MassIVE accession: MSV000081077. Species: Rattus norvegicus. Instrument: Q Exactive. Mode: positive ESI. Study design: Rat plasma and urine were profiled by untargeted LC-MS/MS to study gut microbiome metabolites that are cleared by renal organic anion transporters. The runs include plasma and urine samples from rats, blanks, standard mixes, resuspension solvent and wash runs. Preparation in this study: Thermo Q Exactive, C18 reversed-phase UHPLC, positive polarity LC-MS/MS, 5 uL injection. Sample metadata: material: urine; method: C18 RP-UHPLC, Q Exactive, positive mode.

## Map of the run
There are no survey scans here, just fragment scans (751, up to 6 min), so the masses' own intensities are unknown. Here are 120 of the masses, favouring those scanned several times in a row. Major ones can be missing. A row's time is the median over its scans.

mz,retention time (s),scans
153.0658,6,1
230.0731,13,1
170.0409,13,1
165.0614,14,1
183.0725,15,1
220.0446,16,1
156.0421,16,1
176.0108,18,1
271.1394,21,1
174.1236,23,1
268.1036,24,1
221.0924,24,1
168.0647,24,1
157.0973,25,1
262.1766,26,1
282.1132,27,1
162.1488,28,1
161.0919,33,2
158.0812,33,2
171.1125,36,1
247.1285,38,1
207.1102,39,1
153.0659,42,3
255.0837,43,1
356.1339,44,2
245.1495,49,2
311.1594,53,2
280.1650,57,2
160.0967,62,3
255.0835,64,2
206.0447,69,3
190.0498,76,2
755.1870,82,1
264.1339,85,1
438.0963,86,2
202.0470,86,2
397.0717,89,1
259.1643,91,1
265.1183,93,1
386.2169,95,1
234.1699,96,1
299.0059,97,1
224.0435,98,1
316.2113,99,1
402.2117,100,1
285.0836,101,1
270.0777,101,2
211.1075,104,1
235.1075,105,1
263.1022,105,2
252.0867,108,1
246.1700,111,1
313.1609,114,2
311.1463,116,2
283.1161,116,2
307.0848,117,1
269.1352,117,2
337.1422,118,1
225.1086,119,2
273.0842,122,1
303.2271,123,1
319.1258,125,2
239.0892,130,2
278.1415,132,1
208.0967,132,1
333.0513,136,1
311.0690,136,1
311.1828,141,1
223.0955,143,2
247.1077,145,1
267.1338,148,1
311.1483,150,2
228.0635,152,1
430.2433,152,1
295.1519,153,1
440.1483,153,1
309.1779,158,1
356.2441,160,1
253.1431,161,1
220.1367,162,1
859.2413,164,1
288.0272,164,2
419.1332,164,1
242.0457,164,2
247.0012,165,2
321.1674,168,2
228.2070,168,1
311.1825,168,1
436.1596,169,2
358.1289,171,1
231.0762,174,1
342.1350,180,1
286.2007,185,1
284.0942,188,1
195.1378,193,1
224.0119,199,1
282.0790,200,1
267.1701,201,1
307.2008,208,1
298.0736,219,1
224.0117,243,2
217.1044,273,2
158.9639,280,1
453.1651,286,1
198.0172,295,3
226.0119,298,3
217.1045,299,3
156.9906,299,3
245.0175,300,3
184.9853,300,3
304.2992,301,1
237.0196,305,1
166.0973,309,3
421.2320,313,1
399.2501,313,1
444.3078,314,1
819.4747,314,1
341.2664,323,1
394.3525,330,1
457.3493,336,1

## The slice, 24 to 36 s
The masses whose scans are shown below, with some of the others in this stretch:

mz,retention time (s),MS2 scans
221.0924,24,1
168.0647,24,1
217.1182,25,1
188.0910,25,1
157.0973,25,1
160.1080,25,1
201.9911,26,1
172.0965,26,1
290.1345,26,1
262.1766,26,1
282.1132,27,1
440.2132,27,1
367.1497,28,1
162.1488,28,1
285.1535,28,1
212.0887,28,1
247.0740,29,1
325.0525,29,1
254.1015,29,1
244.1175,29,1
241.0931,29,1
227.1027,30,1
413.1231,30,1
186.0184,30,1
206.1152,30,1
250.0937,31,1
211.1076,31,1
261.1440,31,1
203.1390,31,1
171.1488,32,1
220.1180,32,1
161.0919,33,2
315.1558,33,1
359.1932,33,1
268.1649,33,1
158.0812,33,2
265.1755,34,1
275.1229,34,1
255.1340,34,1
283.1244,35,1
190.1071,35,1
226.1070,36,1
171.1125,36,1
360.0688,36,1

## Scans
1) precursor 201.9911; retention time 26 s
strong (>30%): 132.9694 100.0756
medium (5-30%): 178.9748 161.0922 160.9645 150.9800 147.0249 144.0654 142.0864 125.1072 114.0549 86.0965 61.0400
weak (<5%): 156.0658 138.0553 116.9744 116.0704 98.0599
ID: Reads as inorganic or metal-containing ion. This scan alone may not settle the call. Confidence 0.78.

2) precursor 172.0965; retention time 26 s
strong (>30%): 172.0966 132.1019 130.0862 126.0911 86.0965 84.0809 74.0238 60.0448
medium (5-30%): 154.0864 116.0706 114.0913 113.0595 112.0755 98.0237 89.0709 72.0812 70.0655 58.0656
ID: C8H14NO3+; most likely C8H13NO3 as [M+H]+. No structure assigned. Confidence 0.84.
Peaks: m/z 58.0656 C3H8N+ (loss of C5H6O3); m/z 60.0448 C2H6NO+ (loss of C6H8O2); m/z 70.0655 C4H8N+ (loss of C4H6O3); m/z 72.0812 C4H10N+ (loss of C4H4O3); m/z 74.0238 C2H4NO2+ (loss of C6H10O); m/z 84.0809 C5H10N+ (loss of C3H4O3); m/z 86.0965 C5H12N+ (loss of C3H2O3); m/z 98.0237 C4H4NO2+ (loss of C4H10O); m/z 112.0755 C6H10NO+ (loss of C2H4O2); m/z 113.0595 C6H9O2+ (loss of C2H5NO); m/z 114.0913 C6H12NO+ (loss of C2H2O2); m/z 116.0706 C5H10NO2+ (loss of C3H4O); m/z 126.0911 C7H12NO+ (loss of CH2O2); m/z 130.0862 C6H12NO2+ (loss of C2H2O); m/z 154.0864 C8H12NO2+ (loss of H2O); m/z 172.0966 C8H14NO3+ (precursor)

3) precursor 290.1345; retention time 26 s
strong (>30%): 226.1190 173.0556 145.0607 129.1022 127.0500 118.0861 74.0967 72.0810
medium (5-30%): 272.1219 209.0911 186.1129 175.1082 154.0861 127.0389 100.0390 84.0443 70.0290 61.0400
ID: C11H20N3O6+; most likely C11H19N3O6 as [M+H]+. No structure assigned. Confidence 0.96.
Structure candidates for C11H19N3O6 [M+H]+, most likely first: Asp-Gly-Val, CC(C)C(NC(=O)CNC(=O)C(N)CC(=O)O)C(=O)O: 0.14; CC(C)C(NC(=O)CNC(=O)CC(N)C(=O)O)C(=O)O (in silico): 0.04; other: 0.82
Peaks: m/z 70.0290 C3H4NO+; m/z 72.0810 C4H10N+; m/z 74.0967 C4H12N+; m/z 84.0443 C4H6NO+; m/z 100.0390 C4H6NO2+ (loss of C7H14N2O4); m/z 118.0861 C5H12NO2+ (loss of C6H8N2O4); m/z 127.0389 C6H7O3+ (loss of C5H13N3O3); m/z 127.0500 C5H7N2O2+ (loss of C6H13NO4); m/z 129.1022 C6H13N2O+ (loss of C5H7NO5); m/z 145.0607 C5H9N2O3+ (loss of C6H11NO3); m/z 154.0861 C8H12NO2+ (loss of C3H8N2O4); m/z 173.0556 C6H9N2O4+ (loss of C5H11NO2); m/z 175.1082 C7H15N2O3+ (loss of C4H5NO3); m/z 186.1129 C9H16NO3+ (loss of C2H4N2O3); m/z 209.0911 C10H13N2O3+; m/z 226.1190 C10H16N3O3+ (loss of CH2O2 + H2O)

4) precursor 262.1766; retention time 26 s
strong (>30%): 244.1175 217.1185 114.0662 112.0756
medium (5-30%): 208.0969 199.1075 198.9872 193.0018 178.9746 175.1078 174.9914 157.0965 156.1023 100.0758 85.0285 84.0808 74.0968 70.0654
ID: Precursor loses C2H7N to 217.1185. Low-mass fragments fit 156.1023 C8H14NO2+, 112.0756 C6H10NO+, 100.0758 C5H10NO+, 85.0285 C4H5O2+, 84.0808 C5H10N+, 74.0968 C4H12N+, 70.0654 C4H8N+. Often a marker: 70.0654 (proline immonium); isomers are possible.

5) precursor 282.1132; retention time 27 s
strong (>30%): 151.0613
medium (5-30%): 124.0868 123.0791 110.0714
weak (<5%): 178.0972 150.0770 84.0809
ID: Low-mass fragments fit 151.0613 C6H7N4O+, 124.0868 C6H10N3+.

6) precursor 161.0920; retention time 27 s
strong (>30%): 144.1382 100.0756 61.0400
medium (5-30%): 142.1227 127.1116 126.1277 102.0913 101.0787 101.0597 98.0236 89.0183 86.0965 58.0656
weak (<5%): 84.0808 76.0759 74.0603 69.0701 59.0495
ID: C6H13N2O3+; most likely C6H12N2O3 as [M+H]+. No structure assigned. Confidence 0.85.
Peaks: m/z 58.0656 C3H8N+ (loss of C3H5NO3); m/z 69.0701 C5H9+ (loss of CH4N2O3); m/z 84.0808 C5H10N+ (loss of CH3NO3); m/z 86.0965 C5H12N+ (loss of CHNO3); m/z 98.0236 C4H4NO2+; m/z 100.0756 C5H10NO+ (loss of CH3NO2); m/z 101.0597 C5H9O2+ (loss of CH4N2O); m/z 102.0913 C5H12NO+ (loss of CHNO2)

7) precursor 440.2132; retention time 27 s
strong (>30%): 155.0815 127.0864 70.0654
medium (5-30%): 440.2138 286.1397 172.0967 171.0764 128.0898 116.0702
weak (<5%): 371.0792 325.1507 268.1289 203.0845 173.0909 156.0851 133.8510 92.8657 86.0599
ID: [M+H]+ of C19H29N5O7; a weak lead is NCC(=O)N1CCCC1C(=O)N1CC(O)CC1C(=O)NCC(=O)N1CCCC1C(=O)O or something close to it. Confidence 0.69.
Peaks: m/z 70.0654 C4H8N+; m/z 86.0599 C4H8NO+; m/z 116.0702 C5H10NO2+; m/z 127.0864 C6H11N2O+; m/z 155.0815 C7H11N2O2+; m/z 171.0764 C7H11N2O3+; m/z 172.0967 C8H14NO3+; m/z 268.1289 C12H18N3O4+ (loss of C7H12N2O3); m/z 286.1397 C12H20N3O5+ (loss of C7H10N2O2); m/z 325.1507 C14H21N4O5+ (loss of C5H9NO2); m/z 440.2138 C19H30N5O7+ (precursor)

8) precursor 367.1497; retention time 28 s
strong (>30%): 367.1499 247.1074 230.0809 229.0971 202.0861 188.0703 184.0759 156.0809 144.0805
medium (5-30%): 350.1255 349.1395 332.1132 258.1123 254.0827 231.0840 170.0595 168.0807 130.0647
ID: Formula candidates: C17H23N2O7+, score 0.94. The first would be C17H22N2O7 as [M+H]+. If C17H23N2O7+: fragment formulas: 349.1395 C17H21N2O6+, 332.1132 C17H18NO6+, 258.1123 C15H16NO3+, 247.1074 C13H15N2O3+, 230.0809 C13H12NO3+, 229.0971 C13H13N2O2+, 202.0861 C12H12NO2+, 188.0703 C11H10NO2+, 184.0759 C12H10NO+, 170.0595 C11H8NO+, 168.0807 C12H10N+, 156.0809 C11H10N+, 144.0805 C10H10N+, 130.0647 C9H8N+. Precursor loses H2O to 349.1395, H2O + NH3 to 332.1132.

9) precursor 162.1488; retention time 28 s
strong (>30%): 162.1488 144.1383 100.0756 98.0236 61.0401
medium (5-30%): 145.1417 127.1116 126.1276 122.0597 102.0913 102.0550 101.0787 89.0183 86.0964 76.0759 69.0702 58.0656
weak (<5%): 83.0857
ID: Best ion formula, uncertain: C8H20NO2+. Confidence 0.78.
Peaks: m/z 58.0656 C3H8N+ (loss of C5H12O2); m/z 69.0702 C5H9+; m/z 76.0759 C3H10NO+ (loss of C5H10O); m/z 86.0964 C5H12N+ (loss of C3H8O2); m/z 100.0756 C5H10NO+; m/z 102.0913 C5H12NO+ (loss of C3H8O); m/z 126.1276 C8H16N+ (loss of 2 H2O); m/z 127.1116 C8H15O+ (loss of H2O + NH3); m/z 144.1383 C8H18NO+ (loss of H2O); m/z 162.1488 C8H20NO2+ (precursor)

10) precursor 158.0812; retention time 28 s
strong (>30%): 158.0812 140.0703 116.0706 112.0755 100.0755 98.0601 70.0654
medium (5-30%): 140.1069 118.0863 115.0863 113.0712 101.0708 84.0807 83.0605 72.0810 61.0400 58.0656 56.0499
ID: Composition C7H12NO3+; not identified further. Confidence 1.00.
Peaks: m/z 56.0499 C3H6N+ (loss of C4H6O3); m/z 58.0656 C3H8N+ (loss of C4H4O3); m/z 70.0654 C4H8N+ (loss of C3H4O3); m/z 72.0810 C4H10N+ (loss of C3H2O3); m/z 84.0807 C5H10N+ (loss of C2H2O3); m/z 98.0601 C5H8NO+ (loss of C2H4O2); m/z 100.0755 C5H10NO+ (loss of C2H2O2); m/z 112.0755 C6H10NO+ (loss of CH2O2); m/z 116.0706 C5H10NO2+ (loss of C2H2O); m/z 140.0703 C7H10NO2+ (loss of H2O); m/z 158.0812 C7H12NO3+ (precursor)

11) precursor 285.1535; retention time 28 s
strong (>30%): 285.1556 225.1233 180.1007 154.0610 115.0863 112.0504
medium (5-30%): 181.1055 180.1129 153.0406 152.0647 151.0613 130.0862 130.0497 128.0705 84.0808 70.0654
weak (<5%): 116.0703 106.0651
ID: Low-mass fragments fit 130.0862 C6H12NO2+, 130.0497 C5H8NO3+, 128.0705 C6H10NO2+, 115.0863 C5H11N2O+, 84.0808 C5H10N+, 70.0654 C4H8N+. Often a marker: 84.0808 (lysine or pipecolate immonium); isomers are possible.

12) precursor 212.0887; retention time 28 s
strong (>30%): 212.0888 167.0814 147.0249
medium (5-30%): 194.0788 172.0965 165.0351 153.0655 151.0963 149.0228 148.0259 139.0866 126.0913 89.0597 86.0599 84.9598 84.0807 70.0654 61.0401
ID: Composition C8H15NNaO4+; not identified further. This ion alone may not settle the call.

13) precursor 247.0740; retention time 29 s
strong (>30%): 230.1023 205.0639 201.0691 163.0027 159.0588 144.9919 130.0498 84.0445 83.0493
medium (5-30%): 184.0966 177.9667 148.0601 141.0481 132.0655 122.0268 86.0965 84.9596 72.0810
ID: C9H15N2O4S+; most likely C9H14N2O4S as [M+H]+. No structure assigned. Confidence 0.77. Likely class: Carboxylic acids and derivatives. This scan alone may not settle the call.
Peaks: m/z 72.0810 C4H10N+ (loss of C5H5NO4S); m/z 83.0493 C5H7O+ (loss of C4H8N2O3S); m/z 84.0445 C4H6NO+ (loss of C5H9NO3S); m/z 86.0965 C5H12N+ (loss of C4H3NO4S); m/z 122.0268 C3H8NO2S+ (loss of C6H7NO2); m/z 130.0498 C5H8NO3+ (loss of C4H7NOS); m/z 132.0655 C5H10NO3+ (loss of C4H5NOS); m/z 141.0481 C6H9N2S+ (loss of C3H6O4); m/z 148.0601 C5H10NO4+ (loss of C4H5NS); m/z 159.0588 C6H11N2OS+ (loss of C3H4O3); m/z 184.0966 C9H14NO3+ (loss of HNOS); m/z 201.0691 C8H13N2O2S+ (loss of CH2O2); m/z 205.0639 C7H13N2O3S+ (loss of C2H2O)

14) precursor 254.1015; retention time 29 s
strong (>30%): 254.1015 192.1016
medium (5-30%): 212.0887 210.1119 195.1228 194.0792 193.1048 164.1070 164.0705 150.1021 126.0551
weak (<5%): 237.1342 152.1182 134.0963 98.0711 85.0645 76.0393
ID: Formula candidates: C12H16NO5+, score 0.15. Precursor loses CO2 to 210.1119. Low-mass fragments fit 164.1070 C10H14NO+, 150.1021 C8H12N3+, 126.0551 C6H8NO2+.

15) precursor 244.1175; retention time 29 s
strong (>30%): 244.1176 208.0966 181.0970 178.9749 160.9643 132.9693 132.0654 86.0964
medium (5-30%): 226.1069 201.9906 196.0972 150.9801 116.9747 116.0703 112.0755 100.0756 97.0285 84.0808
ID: Composition C11H18NO5+; not identified further. This ion alone may not settle the call.

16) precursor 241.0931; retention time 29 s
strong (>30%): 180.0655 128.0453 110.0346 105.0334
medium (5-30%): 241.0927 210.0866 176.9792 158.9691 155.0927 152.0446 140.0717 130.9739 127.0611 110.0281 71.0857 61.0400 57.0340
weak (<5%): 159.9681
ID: Composition C9H13N4O4+; not identified further. Confidence 1.00.
Peaks: m/z 57.0340 C3H5O+ (loss of C6H8N4O3); m/z 71.0857 C5H11+ (loss of C4H2N4O4); m/z 105.0334 C7H5O+ (loss of C2H8N4O3); m/z 110.0346 C4H4N3O+ (loss of C5H9NO3); m/z 127.0611 C4H7N4O+ (loss of C5H6O3); m/z 128.0453 C4H6N3O2+ (loss of C5H7NO2); m/z 152.0446 C6H6N3O2+ (loss of C3H7NO2); m/z 155.0927 C6H11N4O+ (loss of C3H2O3); m/z 241.0927 C9H13N4O4+ (precursor)

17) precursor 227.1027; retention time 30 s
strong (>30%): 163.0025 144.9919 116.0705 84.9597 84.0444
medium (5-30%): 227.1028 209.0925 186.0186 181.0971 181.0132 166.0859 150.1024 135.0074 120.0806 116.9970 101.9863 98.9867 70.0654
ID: C10H15N2O4+; most likely C10H14N2O4 as [M+H]+. No structure assigned.

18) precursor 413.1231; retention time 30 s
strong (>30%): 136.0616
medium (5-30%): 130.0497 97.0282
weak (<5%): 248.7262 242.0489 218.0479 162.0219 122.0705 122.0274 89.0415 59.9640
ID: C15H21N6O6S+; most likely C15H20N6O6S as [M+H]+. No structure assigned. Confidence 0.98.
Structure candidates for C15H20N6O6S [M+H]+, most likely first: CC(=O)NC(CSCC1OC(n2cnc3c(N)ncnc32)C(O)C1O)C(=O)O (in silico): 0.22; other: 0.78
Peaks: m/z 97.0282 C5H5O2+; m/z 130.0497 C5H8NO3+; m/z 136.0616 C5H6N5+; m/z 162.0219 C5H8NO3S+

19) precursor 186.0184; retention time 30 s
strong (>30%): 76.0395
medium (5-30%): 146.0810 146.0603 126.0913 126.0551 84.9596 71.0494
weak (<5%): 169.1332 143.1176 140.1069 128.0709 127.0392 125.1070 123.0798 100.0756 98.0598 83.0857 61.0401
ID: Best ion formula, uncertain: C10H4NO3+. Possibly formed in the source. Some main peaks are unassigned, so the spectrum may be mixed.

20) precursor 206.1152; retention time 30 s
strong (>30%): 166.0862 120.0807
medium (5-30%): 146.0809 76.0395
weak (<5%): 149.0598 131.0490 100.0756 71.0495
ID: C12H16NO2+; most likely C12H15NO2 as [M+H]+. No structure assigned. Confidence 0.83.
Peaks: m/z 76.0395 C2H6NO2+ (loss of C10H10); m/z 120.0807 C8H10N+ (loss of C4H6O2); m/z 166.0862 C9H12NO2+ (loss of C3H4)

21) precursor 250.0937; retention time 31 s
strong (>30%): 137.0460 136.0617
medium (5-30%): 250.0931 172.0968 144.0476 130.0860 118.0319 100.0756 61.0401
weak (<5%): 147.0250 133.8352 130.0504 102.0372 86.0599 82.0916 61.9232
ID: C10H12N5O3+; most likely C10H11N5O3 as [M+H]+. No structure assigned. Confidence 0.82.
Structure candidates for C10H11N5O3 [M+H]+, most likely first: Nc1ncnc2c1ncn2C1OC(CO)C2OC21: 0.11; Nc1ncnc2c1ncn2C1C=C(O)C(CO)O1 (in silico): 0.07; Nc1ncnc2c1ncn2C1OC(CO)=CC1O: 0.06; 2-(6-aminopurin-9-yl)-5-methylideneoxolane-3,4-diol, C=C1OC(n2cnc3c(N)ncnc32)C(O)C1O: 0.03; other: 0.73
Peaks: m/z 136.0617 C5H6N5+ (loss of C5H6O3); m/z 137.0460 C5H5N4O+ (loss of C5H7NO2); m/z 250.0931 C10H12N5O3+ (precursor)

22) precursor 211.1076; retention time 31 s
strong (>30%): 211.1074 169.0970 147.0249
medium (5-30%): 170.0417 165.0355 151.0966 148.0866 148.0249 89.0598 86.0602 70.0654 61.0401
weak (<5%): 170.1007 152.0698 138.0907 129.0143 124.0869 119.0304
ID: Best ion formula, uncertain: C10H15N2O3+. This ion alone may not settle the call. Confidence 0.71.
Peaks: m/z 70.0654 C4H8N+ (loss of C6H7NO3); m/z 86.0602 C4H8NO+ (loss of C6H7NO2); m/z 89.0598 C4H9O2+ (loss of C6H6N2O); m/z 138.0907 C8H12NO+ (loss of C2H3NO2); m/z 152.0698 C8H10NO2+ (loss of C2H5NO); m/z 169.0970 C8H13N2O2+ (loss of C2H2O); m/z 211.1074 C10H15N2O3+ (precursor)

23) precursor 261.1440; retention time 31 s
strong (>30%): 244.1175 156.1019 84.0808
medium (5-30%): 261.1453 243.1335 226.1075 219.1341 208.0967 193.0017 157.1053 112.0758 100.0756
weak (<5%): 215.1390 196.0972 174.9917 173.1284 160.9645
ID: C11H21N2O5+; most likely C11H20N2O5 as [M+H]+. No structure assigned. Confidence 0.96.
Peaks: m/z 84.0808 C5H10N+ (loss of C6H11NO5); m/z 100.0756 C5H10NO+ (loss of C6H11NO4); m/z 112.0758 C6H10NO+ (loss of C5H11NO4); m/z 156.1019 C8H14NO2+ (loss of C3H7NO3); m/z 196.0972 C10H14NO3+; m/z 208.0967 C11H14NO3+ (loss of 2 H2O + NH3); m/z 219.1341 C9H19N2O4+ (loss of C2H2O); m/z 226.1075 C11H16NO4+ (loss of H2O + NH3); m/z 243.1335 C11H19N2O4+ (loss of H2O); m/z 244.1175 C11H18NO5+ (loss of NH3); m/z 261.1453 C11H21N2O5+ (precursor)

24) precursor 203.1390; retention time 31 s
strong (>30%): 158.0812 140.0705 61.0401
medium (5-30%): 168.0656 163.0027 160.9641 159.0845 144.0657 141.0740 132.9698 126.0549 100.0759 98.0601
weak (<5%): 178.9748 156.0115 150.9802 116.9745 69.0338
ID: Composition C9H19N2O3+; not identified further. Confidence 1.00.
Peaks: m/z 98.0601 C5H8NO+ (loss of C4H11NO2); m/z 100.0759 C5H10NO+ (loss of C4H9NO2); m/z 126.0549 C6H8NO2+; m/z 140.0705 C7H10NO2+; m/z 144.0657 C6H10NO3+ (loss of C3H9N); m/z 158.0812 C7H12NO3+ (loss of C2H7N)

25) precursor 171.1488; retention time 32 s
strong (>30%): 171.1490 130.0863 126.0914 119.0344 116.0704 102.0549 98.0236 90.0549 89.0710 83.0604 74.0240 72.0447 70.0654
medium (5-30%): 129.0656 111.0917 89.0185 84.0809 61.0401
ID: Best ion formula, uncertain: C9H19N2O+. This scan alone may not settle the call.

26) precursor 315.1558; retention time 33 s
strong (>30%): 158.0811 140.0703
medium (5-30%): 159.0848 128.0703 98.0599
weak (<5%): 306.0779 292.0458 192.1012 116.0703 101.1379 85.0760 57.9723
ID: Composition C14H23N2O6+; not identified further. Confidence 0.96.
Peaks: m/z 98.0599 C5H8NO+; m/z 128.0703 C6H10NO2+ (loss of C8H13NO4); m/z 140.0703 C7H10NO2+ (loss of C7H13NO4); m/z 158.0811 C7H12NO3+ (loss of C7H11NO3); m/z 192.1012 C11H14NO2+ (loss of C3H9NO4)

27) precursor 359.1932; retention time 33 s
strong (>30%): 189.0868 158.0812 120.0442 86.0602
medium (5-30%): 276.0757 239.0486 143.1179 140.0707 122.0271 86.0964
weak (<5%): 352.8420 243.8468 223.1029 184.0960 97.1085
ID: Low-mass fragments fit 158.0812 C7H12NO3+, 143.1179 C7H15N2O+, 140.0707 C7H10NO2+, 86.0964 C5H12N+, 86.0602 C4H8NO+.

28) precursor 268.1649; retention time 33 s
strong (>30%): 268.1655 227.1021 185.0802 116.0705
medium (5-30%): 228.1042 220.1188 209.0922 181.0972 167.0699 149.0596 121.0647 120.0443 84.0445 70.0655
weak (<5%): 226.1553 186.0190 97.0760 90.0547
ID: Precursor loses C3H9N to 209.0922. Low-mass fragments fit 121.0647 C8H9O+, 116.0705 C5H10NO2+, 97.0760 C5H9N2+, 90.0547 C3H8NO2+, 84.0445 C4H6NO+, 70.0655 C4H8N+. Often a marker: 84.0445 (glutamate or glutamine fragment), 70.0655 (proline immonium); isomers are possible.

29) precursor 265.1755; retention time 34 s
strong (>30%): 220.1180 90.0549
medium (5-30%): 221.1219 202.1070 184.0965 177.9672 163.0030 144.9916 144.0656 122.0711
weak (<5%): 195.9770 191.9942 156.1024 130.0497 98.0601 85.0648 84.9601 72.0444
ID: C11H25N2O5+; most likely C11H21NO5 as [M+NH4]+. No structure assigned. Confidence 0.72.
Peaks: m/z 90.0549 C3H8NO2+ (loss of C8H17NO3); m/z 144.0656 C6H10NO3+; m/z 184.0965 C9H14NO3+; m/z 202.1070 C9H16NO4+; m/z 220.1180 C9H18NO5+ (loss of C2H7N)

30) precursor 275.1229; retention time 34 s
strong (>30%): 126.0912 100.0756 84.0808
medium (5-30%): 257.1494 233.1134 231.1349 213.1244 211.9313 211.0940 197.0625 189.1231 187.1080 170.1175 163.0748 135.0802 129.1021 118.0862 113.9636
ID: Best ion formula, uncertain: C11H19N2O6+. This scan alone may not settle the call. Confidence 0.56.
Peaks: m/z 84.0808 C5H10N+ (loss of C6H9NO6); m/z 100.0756 C5H10NO+ (loss of C6H9NO5); m/z 118.0862 C5H12NO2+ (loss of C6H7NO4); m/z 126.0912 C7H12NO+ (loss of C4H7NO5); m/z 129.1021 C6H13N2O+ (loss of C5H6O5); m/z 135.0802 C9H11O+ (loss of C2H8N2O5); m/z 163.0748 C10H11O2+; m/z 170.1175 C9H16NO2+ (loss of C2H3NO4); m/z 187.1080 C8H15N2O3+ (loss of C3H4O3); m/z 189.1231 C8H17N2O3+ (loss of C3H2O3); m/z 231.1349 C10H19N2O4+ (loss of CO2); m/z 233.1134 C9H17N2O5+ (loss of C2H2O)

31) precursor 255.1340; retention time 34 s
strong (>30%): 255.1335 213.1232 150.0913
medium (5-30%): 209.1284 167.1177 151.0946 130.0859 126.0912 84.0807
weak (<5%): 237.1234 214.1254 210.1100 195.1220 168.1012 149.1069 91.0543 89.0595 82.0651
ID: Composition C12H19N2O4+; not identified further. Confidence 1.00.
Peaks: m/z 82.0651 C5H8N+ (loss of C7H11NO4); m/z 84.0807 C5H10N+ (loss of C7H9NO4); m/z 126.0912 C7H12NO+ (loss of C5H7NO3); m/z 130.0859 C6H12NO2+ (loss of C6H7NO2); m/z 150.0913 C9H12NO+ (loss of C3H7NO3); m/z 167.1177 C9H15N2O+ (loss of C3H4O3); m/z 168.1012 C9H14NO2+ (loss of C3H5NO2); m/z 209.1284 C11H17N2O2+ (loss of CH2O2); m/z 213.1232 C10H17N2O3+ (loss of C2H2O); m/z 237.1234 C12H17N2O3+ (loss of H2O); m/z 255.1335 C12H19N2O4+ (precursor)

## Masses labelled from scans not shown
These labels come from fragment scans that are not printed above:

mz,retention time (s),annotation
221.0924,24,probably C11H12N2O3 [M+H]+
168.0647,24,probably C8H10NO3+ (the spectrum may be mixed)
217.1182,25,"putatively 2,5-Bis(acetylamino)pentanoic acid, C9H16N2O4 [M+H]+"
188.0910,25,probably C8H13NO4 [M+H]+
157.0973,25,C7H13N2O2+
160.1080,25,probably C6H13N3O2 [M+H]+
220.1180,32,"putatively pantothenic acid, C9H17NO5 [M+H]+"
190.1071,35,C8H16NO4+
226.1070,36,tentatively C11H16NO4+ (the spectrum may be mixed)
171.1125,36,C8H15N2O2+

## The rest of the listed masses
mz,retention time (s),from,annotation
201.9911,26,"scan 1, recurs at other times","probably an inorganic or metal-containing ion (perhaps background, or a peak's tail)"
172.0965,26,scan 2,probably C8H13NO3 [M+H]+
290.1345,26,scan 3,probably C11H19N3O6 [M+H]+
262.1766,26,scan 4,unassigned
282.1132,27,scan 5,unassigned
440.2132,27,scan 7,"tentatively NCC(=O)N1CCCC1C(=O)N1CC(O)CC1C(=O)NCC(=O)N1CCCC1C(=O)O or an isomer, C19H29N5O7 [M+H]+"
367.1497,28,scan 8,unassigned
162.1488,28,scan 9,tentatively C8H20NO2+
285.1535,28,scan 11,unassigned
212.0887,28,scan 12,probably C8H15NNaO4+
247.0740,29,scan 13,probably C9H14N2O4S [M+H]+
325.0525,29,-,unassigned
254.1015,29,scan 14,unassigned
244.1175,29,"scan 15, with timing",probably [M+H-NH3]+ of the molecule that gives 261.1440 (C11H20N2O5)
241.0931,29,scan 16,C9H13N4O4+
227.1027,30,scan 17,probably C10H14N2O4 [M+H]+
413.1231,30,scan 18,probably C15H20N6O6S [M+H]+
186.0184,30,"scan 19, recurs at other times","tentatively C10H4NO3+ (the spectrum may be mixed) (perhaps background, or a peak's tail)"
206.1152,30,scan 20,probably C12H15NO2 [M+H]+
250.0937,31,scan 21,probably C10H11N5O3 [M+H]+
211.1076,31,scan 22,tentatively C10H15N2O3+
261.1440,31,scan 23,probably C11H20N2O5 [M+H]+
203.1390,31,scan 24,C9H19N2O3+
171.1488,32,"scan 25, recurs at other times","tentatively C9H19N2O+ (perhaps background, or a peak's tail)"
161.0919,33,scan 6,probably C6H12N2O3 [M+H]+
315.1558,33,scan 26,C14H23N2O6+
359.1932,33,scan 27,unassigned
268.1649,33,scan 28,unassigned
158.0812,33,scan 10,C7H12NO3+
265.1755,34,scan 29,probably C11H21NO5 [M+NH4]+
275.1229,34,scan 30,tentatively C11H19N2O6+
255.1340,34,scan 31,C12H19N2O4+
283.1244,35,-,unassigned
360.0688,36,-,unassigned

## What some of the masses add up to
- At 31 s, 2 masses probably come from one molecule, C11H20N2O5: 261.1440 [M+H]+ and 244.1175 [M+H-NH3]+.